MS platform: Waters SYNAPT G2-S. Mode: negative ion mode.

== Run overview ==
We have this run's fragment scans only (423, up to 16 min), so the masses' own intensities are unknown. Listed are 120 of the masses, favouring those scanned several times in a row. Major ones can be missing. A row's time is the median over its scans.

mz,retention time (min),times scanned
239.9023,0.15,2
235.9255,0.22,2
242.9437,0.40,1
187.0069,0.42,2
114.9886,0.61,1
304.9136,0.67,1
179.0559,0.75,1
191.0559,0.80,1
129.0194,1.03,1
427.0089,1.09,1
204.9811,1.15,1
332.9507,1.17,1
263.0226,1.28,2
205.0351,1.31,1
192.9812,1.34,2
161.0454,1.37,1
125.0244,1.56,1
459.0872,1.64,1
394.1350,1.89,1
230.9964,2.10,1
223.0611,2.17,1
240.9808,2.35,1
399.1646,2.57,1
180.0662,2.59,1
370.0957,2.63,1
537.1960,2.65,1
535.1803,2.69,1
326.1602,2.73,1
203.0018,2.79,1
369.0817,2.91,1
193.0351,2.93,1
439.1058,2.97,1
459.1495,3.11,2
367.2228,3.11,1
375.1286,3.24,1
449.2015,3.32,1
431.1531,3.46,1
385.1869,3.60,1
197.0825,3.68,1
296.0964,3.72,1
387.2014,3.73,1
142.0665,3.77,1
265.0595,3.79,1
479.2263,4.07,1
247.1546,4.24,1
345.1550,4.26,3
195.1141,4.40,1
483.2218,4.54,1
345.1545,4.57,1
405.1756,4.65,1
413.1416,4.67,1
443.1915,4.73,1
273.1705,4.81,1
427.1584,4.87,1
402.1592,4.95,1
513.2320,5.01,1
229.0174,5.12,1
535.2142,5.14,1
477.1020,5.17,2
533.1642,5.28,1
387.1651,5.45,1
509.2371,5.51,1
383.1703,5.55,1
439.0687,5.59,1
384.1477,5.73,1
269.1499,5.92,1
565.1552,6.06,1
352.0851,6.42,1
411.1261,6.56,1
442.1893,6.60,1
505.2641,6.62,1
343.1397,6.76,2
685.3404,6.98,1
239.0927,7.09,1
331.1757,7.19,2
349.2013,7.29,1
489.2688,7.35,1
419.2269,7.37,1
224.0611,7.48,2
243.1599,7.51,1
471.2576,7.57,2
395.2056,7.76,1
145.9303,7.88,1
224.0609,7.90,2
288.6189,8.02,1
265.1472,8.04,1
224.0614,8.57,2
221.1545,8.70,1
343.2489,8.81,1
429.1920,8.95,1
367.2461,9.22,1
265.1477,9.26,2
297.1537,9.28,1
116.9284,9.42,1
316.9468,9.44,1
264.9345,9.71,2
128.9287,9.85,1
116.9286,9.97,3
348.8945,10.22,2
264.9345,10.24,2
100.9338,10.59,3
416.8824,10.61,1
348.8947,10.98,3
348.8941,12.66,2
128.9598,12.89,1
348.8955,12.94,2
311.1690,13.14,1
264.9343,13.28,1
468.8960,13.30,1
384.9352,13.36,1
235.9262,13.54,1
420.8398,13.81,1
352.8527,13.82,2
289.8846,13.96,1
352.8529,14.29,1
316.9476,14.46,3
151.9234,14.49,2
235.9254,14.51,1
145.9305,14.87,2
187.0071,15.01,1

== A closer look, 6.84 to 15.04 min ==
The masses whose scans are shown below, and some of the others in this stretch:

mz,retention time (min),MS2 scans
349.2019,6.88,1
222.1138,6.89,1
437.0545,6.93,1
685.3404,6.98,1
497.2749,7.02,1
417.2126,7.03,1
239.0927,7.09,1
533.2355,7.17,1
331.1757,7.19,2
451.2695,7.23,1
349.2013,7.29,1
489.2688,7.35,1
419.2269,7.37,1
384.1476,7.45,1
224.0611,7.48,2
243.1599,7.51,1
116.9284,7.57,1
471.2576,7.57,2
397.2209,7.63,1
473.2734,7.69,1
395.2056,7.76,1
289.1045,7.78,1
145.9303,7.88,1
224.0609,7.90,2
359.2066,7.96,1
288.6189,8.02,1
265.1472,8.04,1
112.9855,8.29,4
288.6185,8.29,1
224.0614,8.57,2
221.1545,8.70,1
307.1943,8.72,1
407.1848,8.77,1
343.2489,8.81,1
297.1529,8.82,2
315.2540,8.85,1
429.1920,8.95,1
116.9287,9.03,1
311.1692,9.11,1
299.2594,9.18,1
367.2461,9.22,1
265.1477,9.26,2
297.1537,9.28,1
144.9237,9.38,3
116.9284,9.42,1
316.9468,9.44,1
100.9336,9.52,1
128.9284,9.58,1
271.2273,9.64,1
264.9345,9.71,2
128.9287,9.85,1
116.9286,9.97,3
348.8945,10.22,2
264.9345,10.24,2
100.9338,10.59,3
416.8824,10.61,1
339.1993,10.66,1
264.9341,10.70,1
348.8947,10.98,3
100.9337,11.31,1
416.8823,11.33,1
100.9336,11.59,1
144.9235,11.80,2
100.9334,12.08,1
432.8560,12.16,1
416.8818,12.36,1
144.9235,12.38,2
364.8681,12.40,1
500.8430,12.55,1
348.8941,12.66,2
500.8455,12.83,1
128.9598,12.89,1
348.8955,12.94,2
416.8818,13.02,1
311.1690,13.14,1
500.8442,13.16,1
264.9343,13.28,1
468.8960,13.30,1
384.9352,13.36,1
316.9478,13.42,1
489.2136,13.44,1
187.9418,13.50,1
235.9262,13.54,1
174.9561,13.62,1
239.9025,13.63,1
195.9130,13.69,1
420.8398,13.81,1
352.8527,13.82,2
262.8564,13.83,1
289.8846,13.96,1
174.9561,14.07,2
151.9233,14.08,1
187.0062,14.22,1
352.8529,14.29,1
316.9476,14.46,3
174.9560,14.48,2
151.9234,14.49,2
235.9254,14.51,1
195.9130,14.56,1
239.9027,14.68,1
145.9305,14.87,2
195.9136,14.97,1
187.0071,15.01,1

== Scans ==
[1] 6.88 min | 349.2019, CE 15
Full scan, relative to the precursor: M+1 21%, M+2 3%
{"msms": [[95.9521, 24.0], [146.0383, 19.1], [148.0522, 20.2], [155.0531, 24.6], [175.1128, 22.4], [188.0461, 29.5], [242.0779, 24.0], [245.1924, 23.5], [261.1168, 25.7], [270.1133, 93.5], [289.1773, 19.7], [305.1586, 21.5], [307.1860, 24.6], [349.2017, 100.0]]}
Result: Ion formula probably C20H29O5-. Much of the strong signal is not assigned to this ion.

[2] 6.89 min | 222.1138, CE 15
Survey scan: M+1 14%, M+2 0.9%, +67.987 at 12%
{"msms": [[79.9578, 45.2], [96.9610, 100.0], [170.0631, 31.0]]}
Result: Ion formula probably C12H16NO3-. This scan alone may not settle the call. Much of the strong signal is not assigned to this ion.

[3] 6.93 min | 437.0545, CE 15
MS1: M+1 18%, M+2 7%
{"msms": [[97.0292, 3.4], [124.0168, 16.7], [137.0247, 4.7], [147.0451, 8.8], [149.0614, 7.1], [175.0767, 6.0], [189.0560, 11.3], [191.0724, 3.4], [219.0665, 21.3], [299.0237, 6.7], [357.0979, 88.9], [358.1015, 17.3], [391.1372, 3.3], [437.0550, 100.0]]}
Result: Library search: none. No formula scored well. Losses from the precursor: SO3 to 357.0979.

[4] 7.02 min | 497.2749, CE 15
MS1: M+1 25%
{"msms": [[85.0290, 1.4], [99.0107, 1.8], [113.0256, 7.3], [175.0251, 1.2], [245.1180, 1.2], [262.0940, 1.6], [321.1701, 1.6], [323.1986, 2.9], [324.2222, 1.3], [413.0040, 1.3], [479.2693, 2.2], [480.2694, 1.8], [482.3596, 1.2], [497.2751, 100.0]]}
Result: Ion formula probably C26H41O9-.

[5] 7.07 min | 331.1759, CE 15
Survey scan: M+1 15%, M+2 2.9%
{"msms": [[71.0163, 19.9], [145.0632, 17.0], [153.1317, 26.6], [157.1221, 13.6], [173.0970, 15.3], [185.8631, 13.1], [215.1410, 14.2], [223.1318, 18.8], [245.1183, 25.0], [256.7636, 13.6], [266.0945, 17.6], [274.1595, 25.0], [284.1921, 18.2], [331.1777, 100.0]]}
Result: Ion formula probably C16H27O7-. This scan alone may not settle the call. Much of the strong signal is not assigned to this ion.

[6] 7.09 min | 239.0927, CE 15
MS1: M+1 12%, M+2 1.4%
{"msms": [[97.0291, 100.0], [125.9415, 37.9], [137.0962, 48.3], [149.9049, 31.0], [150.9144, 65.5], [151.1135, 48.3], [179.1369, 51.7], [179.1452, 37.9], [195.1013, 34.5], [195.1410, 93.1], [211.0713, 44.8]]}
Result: Assigned ions: 151.1135 C10H15O-, 137.0962 C9H13O-, 97.0291 C5H5O2-. Ion formula probably C12H15O5-. Much of the strong signal is not assigned to this ion.

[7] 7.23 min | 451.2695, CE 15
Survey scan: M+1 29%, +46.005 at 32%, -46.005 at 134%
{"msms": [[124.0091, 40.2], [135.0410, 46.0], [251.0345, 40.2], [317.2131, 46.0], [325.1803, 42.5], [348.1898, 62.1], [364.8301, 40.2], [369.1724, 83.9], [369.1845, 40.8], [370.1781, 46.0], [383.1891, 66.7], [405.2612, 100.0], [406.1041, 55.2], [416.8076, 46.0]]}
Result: Ion formula probably C25H39O7-. Much of the strong signal is not assigned to this ion.

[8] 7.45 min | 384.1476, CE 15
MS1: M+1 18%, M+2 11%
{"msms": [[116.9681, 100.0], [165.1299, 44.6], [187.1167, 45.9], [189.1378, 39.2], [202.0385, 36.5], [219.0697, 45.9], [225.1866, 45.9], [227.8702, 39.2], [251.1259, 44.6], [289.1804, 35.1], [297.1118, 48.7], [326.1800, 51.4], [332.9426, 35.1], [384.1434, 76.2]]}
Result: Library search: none. No formula scored well. Low-mass fragments fit 165.1299 C11H17O-.

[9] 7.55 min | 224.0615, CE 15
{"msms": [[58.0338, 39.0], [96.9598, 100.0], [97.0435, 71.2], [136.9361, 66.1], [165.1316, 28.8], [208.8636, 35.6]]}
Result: Ion formula probably C7H14NO5S-. This scan alone may not settle the call. Much of the strong signal is not assigned to this ion.

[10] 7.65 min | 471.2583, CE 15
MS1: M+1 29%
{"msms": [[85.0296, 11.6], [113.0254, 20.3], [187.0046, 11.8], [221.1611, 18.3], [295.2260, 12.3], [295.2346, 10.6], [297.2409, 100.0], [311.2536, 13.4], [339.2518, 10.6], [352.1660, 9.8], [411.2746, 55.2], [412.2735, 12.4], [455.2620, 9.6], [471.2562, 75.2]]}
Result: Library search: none. No formula scored well. Losses from the precursor: C6H8O6 to 295.2260. Low-mass fragments fit 113.0254 C5H5O3-, 85.0296 C4H5O2-.

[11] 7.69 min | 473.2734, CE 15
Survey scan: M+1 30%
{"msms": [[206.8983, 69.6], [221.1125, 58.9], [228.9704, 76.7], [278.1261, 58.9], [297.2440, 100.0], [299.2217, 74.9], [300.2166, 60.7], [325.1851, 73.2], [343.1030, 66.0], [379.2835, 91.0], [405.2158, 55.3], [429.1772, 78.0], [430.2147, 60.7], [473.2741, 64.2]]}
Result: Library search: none. No formula scored well. Losses from the precursor: C6H8O6 to 297.2440.

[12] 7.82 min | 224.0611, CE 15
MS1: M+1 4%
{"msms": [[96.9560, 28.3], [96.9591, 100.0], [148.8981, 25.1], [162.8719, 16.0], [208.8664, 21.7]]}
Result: Likely formula C7H15NO5S ([M-H]-, ion C7H14NO5S-). This scan alone may not settle the call.

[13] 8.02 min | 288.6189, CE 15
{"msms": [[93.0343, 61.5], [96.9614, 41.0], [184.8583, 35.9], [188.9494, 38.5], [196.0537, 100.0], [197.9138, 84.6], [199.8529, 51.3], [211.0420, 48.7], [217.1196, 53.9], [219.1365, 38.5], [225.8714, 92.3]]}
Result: Reads as multiply charged ion. Another ion of the same compound would help confirm this.

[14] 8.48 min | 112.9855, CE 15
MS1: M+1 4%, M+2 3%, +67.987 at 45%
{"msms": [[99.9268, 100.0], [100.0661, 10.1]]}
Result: Reads as inorganic or metal-containing ion.

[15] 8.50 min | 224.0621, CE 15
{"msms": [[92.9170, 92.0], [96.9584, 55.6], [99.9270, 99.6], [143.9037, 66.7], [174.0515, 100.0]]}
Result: Reads as inorganic or metal-containing ion. This scan alone may not settle the call. The spectrum may be mixed.

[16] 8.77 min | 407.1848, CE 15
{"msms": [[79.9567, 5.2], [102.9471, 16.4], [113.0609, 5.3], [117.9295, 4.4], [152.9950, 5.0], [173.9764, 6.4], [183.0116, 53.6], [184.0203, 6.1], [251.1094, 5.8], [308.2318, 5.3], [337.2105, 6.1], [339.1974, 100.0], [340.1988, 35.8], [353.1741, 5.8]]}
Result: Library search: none. Ranked ion formulas (unconfirmed): C17H31N2O7S- 0.18. The spectrum may be mixed.

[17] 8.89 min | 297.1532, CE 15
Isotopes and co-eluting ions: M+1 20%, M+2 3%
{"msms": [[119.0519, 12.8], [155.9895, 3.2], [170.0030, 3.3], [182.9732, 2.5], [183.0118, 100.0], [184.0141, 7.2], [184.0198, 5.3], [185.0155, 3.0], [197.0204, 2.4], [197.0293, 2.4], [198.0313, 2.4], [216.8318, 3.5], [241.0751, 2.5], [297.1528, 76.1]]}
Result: Likely formula C16H26O3S ([M-H]-, ion C16H25O3S-). Likely class: Benzene and substituted derivatives. This scan alone may not settle the call.
Candidates for C16H26O3S [M-H]-, with the chance of each: 4-decan-3-ylbenzenesulfonic acid, CCCCCCCC(CC)c1ccc(S(=O)(=O)O)cc1: 17% | 4-decan-2-ylbenzenesulfonic acid, CCCCCCCCC(C)c1ccc(S(=O)(=O)O)cc1: 6% | 4-decylbenzenesulfonic acid, CCCCCCCCCCc1ccc(S(=O)(=O)O)cc1: 4% | 4-decan-5-ylbenzenesulfonic acid, CCCCCC(CCCC)c1ccc(S(=O)(=O)O)cc1: 4% | C10-LAS, CCCCCCC(CCC)c1ccc(S(=O)(=O)O)cc1: 3% | something else: 66%

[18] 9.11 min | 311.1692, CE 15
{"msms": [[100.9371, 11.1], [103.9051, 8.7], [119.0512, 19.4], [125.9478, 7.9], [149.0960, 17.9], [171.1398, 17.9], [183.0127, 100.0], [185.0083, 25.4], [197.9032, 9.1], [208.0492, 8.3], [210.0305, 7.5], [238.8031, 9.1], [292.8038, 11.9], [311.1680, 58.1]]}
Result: Ion formula probably C17H27O3S-. The spectrum may be mixed.

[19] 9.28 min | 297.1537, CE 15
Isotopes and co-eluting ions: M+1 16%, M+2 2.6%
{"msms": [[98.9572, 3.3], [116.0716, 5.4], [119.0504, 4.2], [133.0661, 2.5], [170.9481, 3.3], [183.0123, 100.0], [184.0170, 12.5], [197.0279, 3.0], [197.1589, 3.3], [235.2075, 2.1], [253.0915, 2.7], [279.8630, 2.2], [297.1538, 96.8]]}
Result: Assigned ions: 183.0123 C8H7O3S-, 119.0504 C8H7O-. Likely formula C16H26O3S ([M-H]-, ion C16H25O3S-). Likely class: Benzene and substituted derivatives.
Candidates for C16H26O3S [M-H]-, with the chance of each: 4-decan-3-ylbenzenesulfonic acid, CCCCCCCC(CC)c1ccc(S(=O)(=O)O)cc1: 18% | 4-decan-2-ylbenzenesulfonic acid, CCCCCCCCC(C)c1ccc(S(=O)(=O)O)cc1: 7% | 4-decylbenzenesulfonic acid, CCCCCCCCCCc1ccc(S(=O)(=O)O)cc1: 5% | 4-decan-5-ylbenzenesulfonic acid, CCCCCC(CCCC)c1ccc(S(=O)(=O)O)cc1: 4% | C10-LAS, CCCCCCC(CCC)c1ccc(S(=O)(=O)O)cc1: 4% | something else: 62%

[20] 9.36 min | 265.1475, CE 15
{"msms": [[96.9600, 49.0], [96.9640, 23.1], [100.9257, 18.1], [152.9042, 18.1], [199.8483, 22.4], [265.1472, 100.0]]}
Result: Composition C12H25O4S-; not identified further. This scan alone may not settle the call. The spectrum may be mixed.

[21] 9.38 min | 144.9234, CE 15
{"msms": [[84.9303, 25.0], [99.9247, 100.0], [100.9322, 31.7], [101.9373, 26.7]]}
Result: Reads as inorganic or metal-containing ion. This scan alone may not settle the call. The spectrum may be mixed.

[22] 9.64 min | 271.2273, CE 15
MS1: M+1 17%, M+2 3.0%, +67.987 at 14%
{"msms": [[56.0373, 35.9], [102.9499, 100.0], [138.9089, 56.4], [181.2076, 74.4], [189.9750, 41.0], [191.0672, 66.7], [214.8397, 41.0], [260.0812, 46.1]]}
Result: Ion formula probably C16H31O3-. This scan alone may not settle the call. Much of the strong signal is not assigned to this ion.

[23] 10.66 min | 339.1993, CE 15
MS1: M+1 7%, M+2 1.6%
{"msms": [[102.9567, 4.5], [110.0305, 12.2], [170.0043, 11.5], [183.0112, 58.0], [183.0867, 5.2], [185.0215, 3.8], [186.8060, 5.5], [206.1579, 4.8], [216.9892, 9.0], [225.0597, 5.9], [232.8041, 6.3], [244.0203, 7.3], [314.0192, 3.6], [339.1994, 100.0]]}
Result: Assigned ions: 225.0597 C11H13O3S-, 183.0112 C8H7O3S-. Likely formula C19H32O3S ([M-H]-, ion C19H31O3S-).
Candidates for C19H32O3S [M-H]-, with the chance of each: 4-tridecylbenzenesulfonic acid, CCCCCCCCCCCCCc1ccc(S(=O)(=O)O)cc1: 38% | something else: 62%

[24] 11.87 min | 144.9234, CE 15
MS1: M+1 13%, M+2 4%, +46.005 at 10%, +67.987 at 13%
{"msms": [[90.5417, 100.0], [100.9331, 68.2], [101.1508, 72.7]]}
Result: Reads as inorganic or metal-containing ion. This scan alone may not settle the call.

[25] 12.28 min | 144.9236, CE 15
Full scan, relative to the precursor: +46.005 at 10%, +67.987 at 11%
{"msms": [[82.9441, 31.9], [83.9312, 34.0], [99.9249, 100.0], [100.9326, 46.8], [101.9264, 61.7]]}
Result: Reads as inorganic or metal-containing ion. This scan alone may not settle the call.

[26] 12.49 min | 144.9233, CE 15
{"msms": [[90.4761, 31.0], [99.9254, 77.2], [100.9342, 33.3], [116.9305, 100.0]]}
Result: Reads as metal adduct ion.

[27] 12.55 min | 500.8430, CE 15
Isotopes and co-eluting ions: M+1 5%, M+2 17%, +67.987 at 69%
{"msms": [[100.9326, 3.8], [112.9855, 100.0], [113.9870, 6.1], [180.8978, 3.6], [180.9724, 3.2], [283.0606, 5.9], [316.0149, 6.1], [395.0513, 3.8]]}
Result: Reads as inorganic or metal-containing ion. This scan alone may not settle the call.

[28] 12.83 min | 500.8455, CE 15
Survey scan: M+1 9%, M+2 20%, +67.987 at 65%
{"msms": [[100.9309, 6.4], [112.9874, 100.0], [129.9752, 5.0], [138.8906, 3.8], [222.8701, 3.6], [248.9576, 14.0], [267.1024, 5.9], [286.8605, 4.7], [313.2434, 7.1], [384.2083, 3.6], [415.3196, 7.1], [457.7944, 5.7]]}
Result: Reads as inorganic or metal-containing ion.

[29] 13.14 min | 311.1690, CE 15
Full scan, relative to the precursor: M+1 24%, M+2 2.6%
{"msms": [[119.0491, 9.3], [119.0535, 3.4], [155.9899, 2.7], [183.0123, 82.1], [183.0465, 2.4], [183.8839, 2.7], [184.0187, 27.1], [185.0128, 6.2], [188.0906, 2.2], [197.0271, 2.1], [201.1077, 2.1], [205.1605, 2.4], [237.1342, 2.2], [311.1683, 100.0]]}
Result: Likely formula C17H28O3S ([M-H]-, ion C17H27O3S-). Likely class: Benzene and substituted derivatives.
Candidates for C17H28O3S [M-H]-, with the chance of each: 4-undecan-3-ylbenzenesulfonic acid, CCCCCCCCC(CC)c1ccc(S(=O)(=O)O)cc1: 13% | 4-undecan-6-ylbenzenesulfonic acid, CCCCCC(CCCCC)c1ccc(S(=O)(=O)O)cc1: 11% | C11-LAS, CCCCCCC(CCCC)c1ccc(S(=O)(=O)O)cc1: 7% | 4-undecan-2-ylbenzenesulfonic acid, CCCCCCCCCC(C)c1ccc(S(=O)(=O)O)cc1: 7% | something else: 62%

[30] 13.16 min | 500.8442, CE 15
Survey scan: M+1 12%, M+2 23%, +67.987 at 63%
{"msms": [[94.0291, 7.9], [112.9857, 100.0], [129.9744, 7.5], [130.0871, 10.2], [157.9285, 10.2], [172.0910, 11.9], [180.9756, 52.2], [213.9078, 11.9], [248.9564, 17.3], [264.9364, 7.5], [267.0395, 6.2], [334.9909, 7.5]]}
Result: Reads as inorganic or metal-containing ion.

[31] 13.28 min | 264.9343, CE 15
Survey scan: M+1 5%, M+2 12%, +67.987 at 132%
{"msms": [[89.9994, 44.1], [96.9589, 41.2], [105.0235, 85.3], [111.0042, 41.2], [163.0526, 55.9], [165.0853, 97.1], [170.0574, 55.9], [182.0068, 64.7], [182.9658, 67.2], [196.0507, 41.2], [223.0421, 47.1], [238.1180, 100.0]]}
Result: Reads as inorganic or metal-containing ion. This scan alone may not settle the call.

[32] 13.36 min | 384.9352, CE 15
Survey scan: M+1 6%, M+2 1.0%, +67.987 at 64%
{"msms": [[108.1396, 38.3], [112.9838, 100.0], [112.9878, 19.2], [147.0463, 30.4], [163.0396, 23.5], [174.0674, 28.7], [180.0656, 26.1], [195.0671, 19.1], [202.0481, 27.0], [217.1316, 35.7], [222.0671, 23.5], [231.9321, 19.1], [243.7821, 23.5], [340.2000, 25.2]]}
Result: Reads as inorganic or metal-containing ion. This scan alone may not settle the call.

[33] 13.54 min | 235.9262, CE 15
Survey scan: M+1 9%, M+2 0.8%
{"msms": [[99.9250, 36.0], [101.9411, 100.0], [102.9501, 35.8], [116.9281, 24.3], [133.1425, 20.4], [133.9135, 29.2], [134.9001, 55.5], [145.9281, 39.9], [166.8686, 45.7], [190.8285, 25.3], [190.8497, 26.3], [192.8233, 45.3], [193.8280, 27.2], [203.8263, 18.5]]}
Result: Reads as inorganic or metal-containing ion. This scan alone may not settle the call.

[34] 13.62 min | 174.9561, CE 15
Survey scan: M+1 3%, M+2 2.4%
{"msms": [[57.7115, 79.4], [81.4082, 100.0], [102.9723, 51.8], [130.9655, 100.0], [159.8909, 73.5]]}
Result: Reads as inorganic or metal-containing ion. This scan alone may not settle the call.

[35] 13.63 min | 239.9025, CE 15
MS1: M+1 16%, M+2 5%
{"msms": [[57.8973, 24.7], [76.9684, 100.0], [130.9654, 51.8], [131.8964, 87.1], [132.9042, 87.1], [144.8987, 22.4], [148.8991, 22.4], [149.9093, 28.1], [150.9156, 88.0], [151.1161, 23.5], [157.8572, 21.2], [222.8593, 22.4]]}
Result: Reads as inorganic or metal-containing ion.

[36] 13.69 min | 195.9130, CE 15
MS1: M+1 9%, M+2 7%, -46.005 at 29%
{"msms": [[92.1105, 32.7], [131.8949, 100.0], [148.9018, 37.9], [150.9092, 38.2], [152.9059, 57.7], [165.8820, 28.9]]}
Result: Composition C5HCl3NO-; not identified further. This scan alone may not settle the call. Much of the strong signal is not assigned to this ion.

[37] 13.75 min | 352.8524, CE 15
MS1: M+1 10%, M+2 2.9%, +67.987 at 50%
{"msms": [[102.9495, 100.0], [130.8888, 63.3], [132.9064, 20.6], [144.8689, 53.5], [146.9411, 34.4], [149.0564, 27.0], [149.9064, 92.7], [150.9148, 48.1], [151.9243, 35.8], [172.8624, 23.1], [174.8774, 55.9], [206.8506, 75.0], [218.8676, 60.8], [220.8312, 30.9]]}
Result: Reads as inorganic or metal-containing ion. This scan alone may not settle the call.

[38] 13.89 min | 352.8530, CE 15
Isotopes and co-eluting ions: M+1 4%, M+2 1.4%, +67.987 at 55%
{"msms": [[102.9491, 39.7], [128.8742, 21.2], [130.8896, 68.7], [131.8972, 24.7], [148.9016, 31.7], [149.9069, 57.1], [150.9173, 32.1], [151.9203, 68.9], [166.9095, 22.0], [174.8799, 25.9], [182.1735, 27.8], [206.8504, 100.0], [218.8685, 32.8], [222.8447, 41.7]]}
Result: Reads as inorganic or metal-containing ion. This scan alone may not settle the call.

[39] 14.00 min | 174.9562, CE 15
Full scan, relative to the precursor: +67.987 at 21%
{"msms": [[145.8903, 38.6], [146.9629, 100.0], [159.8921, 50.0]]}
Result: Reads as inorganic or metal-containing ion. This scan alone may not settle the call.

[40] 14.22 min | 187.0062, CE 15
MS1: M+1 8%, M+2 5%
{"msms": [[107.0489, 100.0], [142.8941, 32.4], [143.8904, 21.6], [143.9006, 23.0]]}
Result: Ion formula probably C7H7O4S-. This scan alone may not settle the call.

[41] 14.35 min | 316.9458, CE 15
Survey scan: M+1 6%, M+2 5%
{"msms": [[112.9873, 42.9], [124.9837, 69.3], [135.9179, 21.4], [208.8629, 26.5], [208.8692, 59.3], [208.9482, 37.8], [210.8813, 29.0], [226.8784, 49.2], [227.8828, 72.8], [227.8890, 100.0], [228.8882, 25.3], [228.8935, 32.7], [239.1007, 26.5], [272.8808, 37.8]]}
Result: Reads as inorganic or metal-containing ion. This scan alone may not settle the call.

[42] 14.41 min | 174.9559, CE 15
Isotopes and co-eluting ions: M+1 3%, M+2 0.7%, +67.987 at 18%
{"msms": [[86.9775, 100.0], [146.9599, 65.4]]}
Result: Reads as inorganic or metal-containing ion. This scan alone may not settle the call.

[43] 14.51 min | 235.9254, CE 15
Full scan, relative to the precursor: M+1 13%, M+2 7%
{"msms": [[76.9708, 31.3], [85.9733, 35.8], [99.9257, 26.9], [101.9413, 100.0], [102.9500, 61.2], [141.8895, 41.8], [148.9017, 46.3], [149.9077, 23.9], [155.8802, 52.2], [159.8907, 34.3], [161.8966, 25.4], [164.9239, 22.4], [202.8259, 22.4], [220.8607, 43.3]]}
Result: Reads as inorganic or metal-containing ion. This scan alone may not settle the call.

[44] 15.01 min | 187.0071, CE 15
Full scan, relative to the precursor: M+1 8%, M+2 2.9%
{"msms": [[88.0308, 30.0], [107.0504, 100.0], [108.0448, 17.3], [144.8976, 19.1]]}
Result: Likely formula C7H8O4S ([M-H]-, ion C7H7O4S-).
Candidates for C7H8O4S [M-H]-, with the chance of each: p-Cresol sulfate, Cc1ccc(OS(=O)(=O)O)cc1: 26% | o-cresol sulfate, Cc1ccccc1OS(=O)(=O)O: 8% | something else: 66%

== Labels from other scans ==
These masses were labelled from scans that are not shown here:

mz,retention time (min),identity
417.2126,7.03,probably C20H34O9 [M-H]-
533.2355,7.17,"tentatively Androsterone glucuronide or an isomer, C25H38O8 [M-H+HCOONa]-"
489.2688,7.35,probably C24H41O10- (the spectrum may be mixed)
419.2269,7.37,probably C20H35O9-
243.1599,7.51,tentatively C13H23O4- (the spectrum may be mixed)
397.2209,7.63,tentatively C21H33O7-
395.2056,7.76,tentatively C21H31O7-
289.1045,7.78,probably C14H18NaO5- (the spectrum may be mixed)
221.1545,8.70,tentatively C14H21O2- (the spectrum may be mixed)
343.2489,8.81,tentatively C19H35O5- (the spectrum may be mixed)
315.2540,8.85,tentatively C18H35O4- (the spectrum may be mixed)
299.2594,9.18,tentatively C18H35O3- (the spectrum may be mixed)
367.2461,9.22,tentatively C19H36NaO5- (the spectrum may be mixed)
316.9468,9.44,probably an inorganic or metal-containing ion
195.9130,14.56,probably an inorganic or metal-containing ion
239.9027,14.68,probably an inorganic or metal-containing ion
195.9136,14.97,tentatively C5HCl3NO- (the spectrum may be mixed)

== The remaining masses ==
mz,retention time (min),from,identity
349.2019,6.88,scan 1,tentatively C20H29O5- (the spectrum may be mixed)
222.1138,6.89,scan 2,tentatively C12H16NO3- (the spectrum may be mixed)
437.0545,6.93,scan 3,unknown
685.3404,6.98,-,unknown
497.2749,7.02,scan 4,tentatively C26H41O9-
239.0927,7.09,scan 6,tentatively C12H15O5- (the spectrum may be mixed)
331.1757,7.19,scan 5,tentatively C16H27O7- (the spectrum may be mixed)
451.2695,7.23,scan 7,tentatively C25H39O7- (the spectrum may be mixed)
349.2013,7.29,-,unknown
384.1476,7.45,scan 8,unknown
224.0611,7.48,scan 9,tentatively C7H14NO5S- (the spectrum may be mixed)
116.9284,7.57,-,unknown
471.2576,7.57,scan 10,unknown
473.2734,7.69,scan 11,unknown
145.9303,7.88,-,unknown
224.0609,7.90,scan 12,probably C7H15NO5S [M-H]-
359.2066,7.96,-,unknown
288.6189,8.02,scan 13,probably a multiply charged ion
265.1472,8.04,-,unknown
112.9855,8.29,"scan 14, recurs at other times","probably an inorganic or metal-containing ion (perhaps background, or a peak's tail)"
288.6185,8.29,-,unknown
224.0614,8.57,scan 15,probably an inorganic or metal-containing ion
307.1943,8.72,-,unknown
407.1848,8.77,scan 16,unknown
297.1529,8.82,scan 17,probably C16H26O3S [M-H]-
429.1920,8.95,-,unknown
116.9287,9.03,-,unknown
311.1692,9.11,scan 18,tentatively C17H27O3S- (the spectrum may be mixed)
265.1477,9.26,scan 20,probably C12H25O4S- (the spectrum may be mixed)
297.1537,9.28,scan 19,probably C16H26O3S [M-H]-
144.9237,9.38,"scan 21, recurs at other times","probably an inorganic or metal-containing ion (perhaps background, or a peak's tail)"
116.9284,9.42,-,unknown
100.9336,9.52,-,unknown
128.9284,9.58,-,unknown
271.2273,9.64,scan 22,tentatively C16H31O3- (the spectrum may be mixed)
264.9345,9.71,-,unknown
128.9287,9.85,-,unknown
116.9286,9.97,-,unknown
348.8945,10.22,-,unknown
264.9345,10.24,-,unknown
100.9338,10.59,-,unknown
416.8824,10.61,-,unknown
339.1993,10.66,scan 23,probably C19H32O3S [M-H]-
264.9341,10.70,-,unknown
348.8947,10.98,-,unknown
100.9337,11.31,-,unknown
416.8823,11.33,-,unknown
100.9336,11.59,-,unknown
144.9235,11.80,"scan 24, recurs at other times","probably an inorganic or metal-containing ion (perhaps background, or a peak's tail)"
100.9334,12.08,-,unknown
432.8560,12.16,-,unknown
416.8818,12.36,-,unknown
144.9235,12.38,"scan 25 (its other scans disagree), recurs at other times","probably an inorganic or metal-containing ion (perhaps background, or a peak's tail)"
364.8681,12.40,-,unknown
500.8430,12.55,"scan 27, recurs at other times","probably an inorganic or metal-containing ion (perhaps background, or a peak's tail)"
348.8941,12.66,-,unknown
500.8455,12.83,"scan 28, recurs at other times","probably an inorganic or metal-containing ion (perhaps background, or a peak's tail)"
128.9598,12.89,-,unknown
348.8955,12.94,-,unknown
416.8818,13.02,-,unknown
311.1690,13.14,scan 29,probably C17H28O3S [M-H]-
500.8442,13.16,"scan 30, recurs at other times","probably an inorganic or metal-containing ion (perhaps background, or a peak's tail)"
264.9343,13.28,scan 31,probably an inorganic or metal-containing ion
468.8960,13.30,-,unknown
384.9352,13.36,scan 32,probably an inorganic or metal-containing ion
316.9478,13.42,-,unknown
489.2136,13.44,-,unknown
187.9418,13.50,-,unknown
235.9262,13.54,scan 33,probably an inorganic or metal-containing ion
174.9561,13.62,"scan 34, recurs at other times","probably an inorganic or metal-containing ion (perhaps background, or a peak's tail)"
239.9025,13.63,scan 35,probably an inorganic or metal-containing ion
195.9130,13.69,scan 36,probably C5HCl3NO- (the spectrum may be mixed)
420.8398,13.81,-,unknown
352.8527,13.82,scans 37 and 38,probably an inorganic or metal-containing ion
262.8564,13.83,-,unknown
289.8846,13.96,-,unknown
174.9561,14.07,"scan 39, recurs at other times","probably an inorganic or metal-containing ion (perhaps background, or a peak's tail)"
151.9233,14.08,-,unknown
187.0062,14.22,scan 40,tentatively C7H7O4S-
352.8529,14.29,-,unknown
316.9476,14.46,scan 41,probably an inorganic or metal-containing ion
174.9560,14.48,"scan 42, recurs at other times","probably an inorganic or metal-containing ion (perhaps background, or a peak's tail)"
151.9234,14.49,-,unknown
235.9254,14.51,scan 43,probably an inorganic or metal-containing ion
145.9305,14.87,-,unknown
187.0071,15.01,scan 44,probably C7H8O4S [M-H]-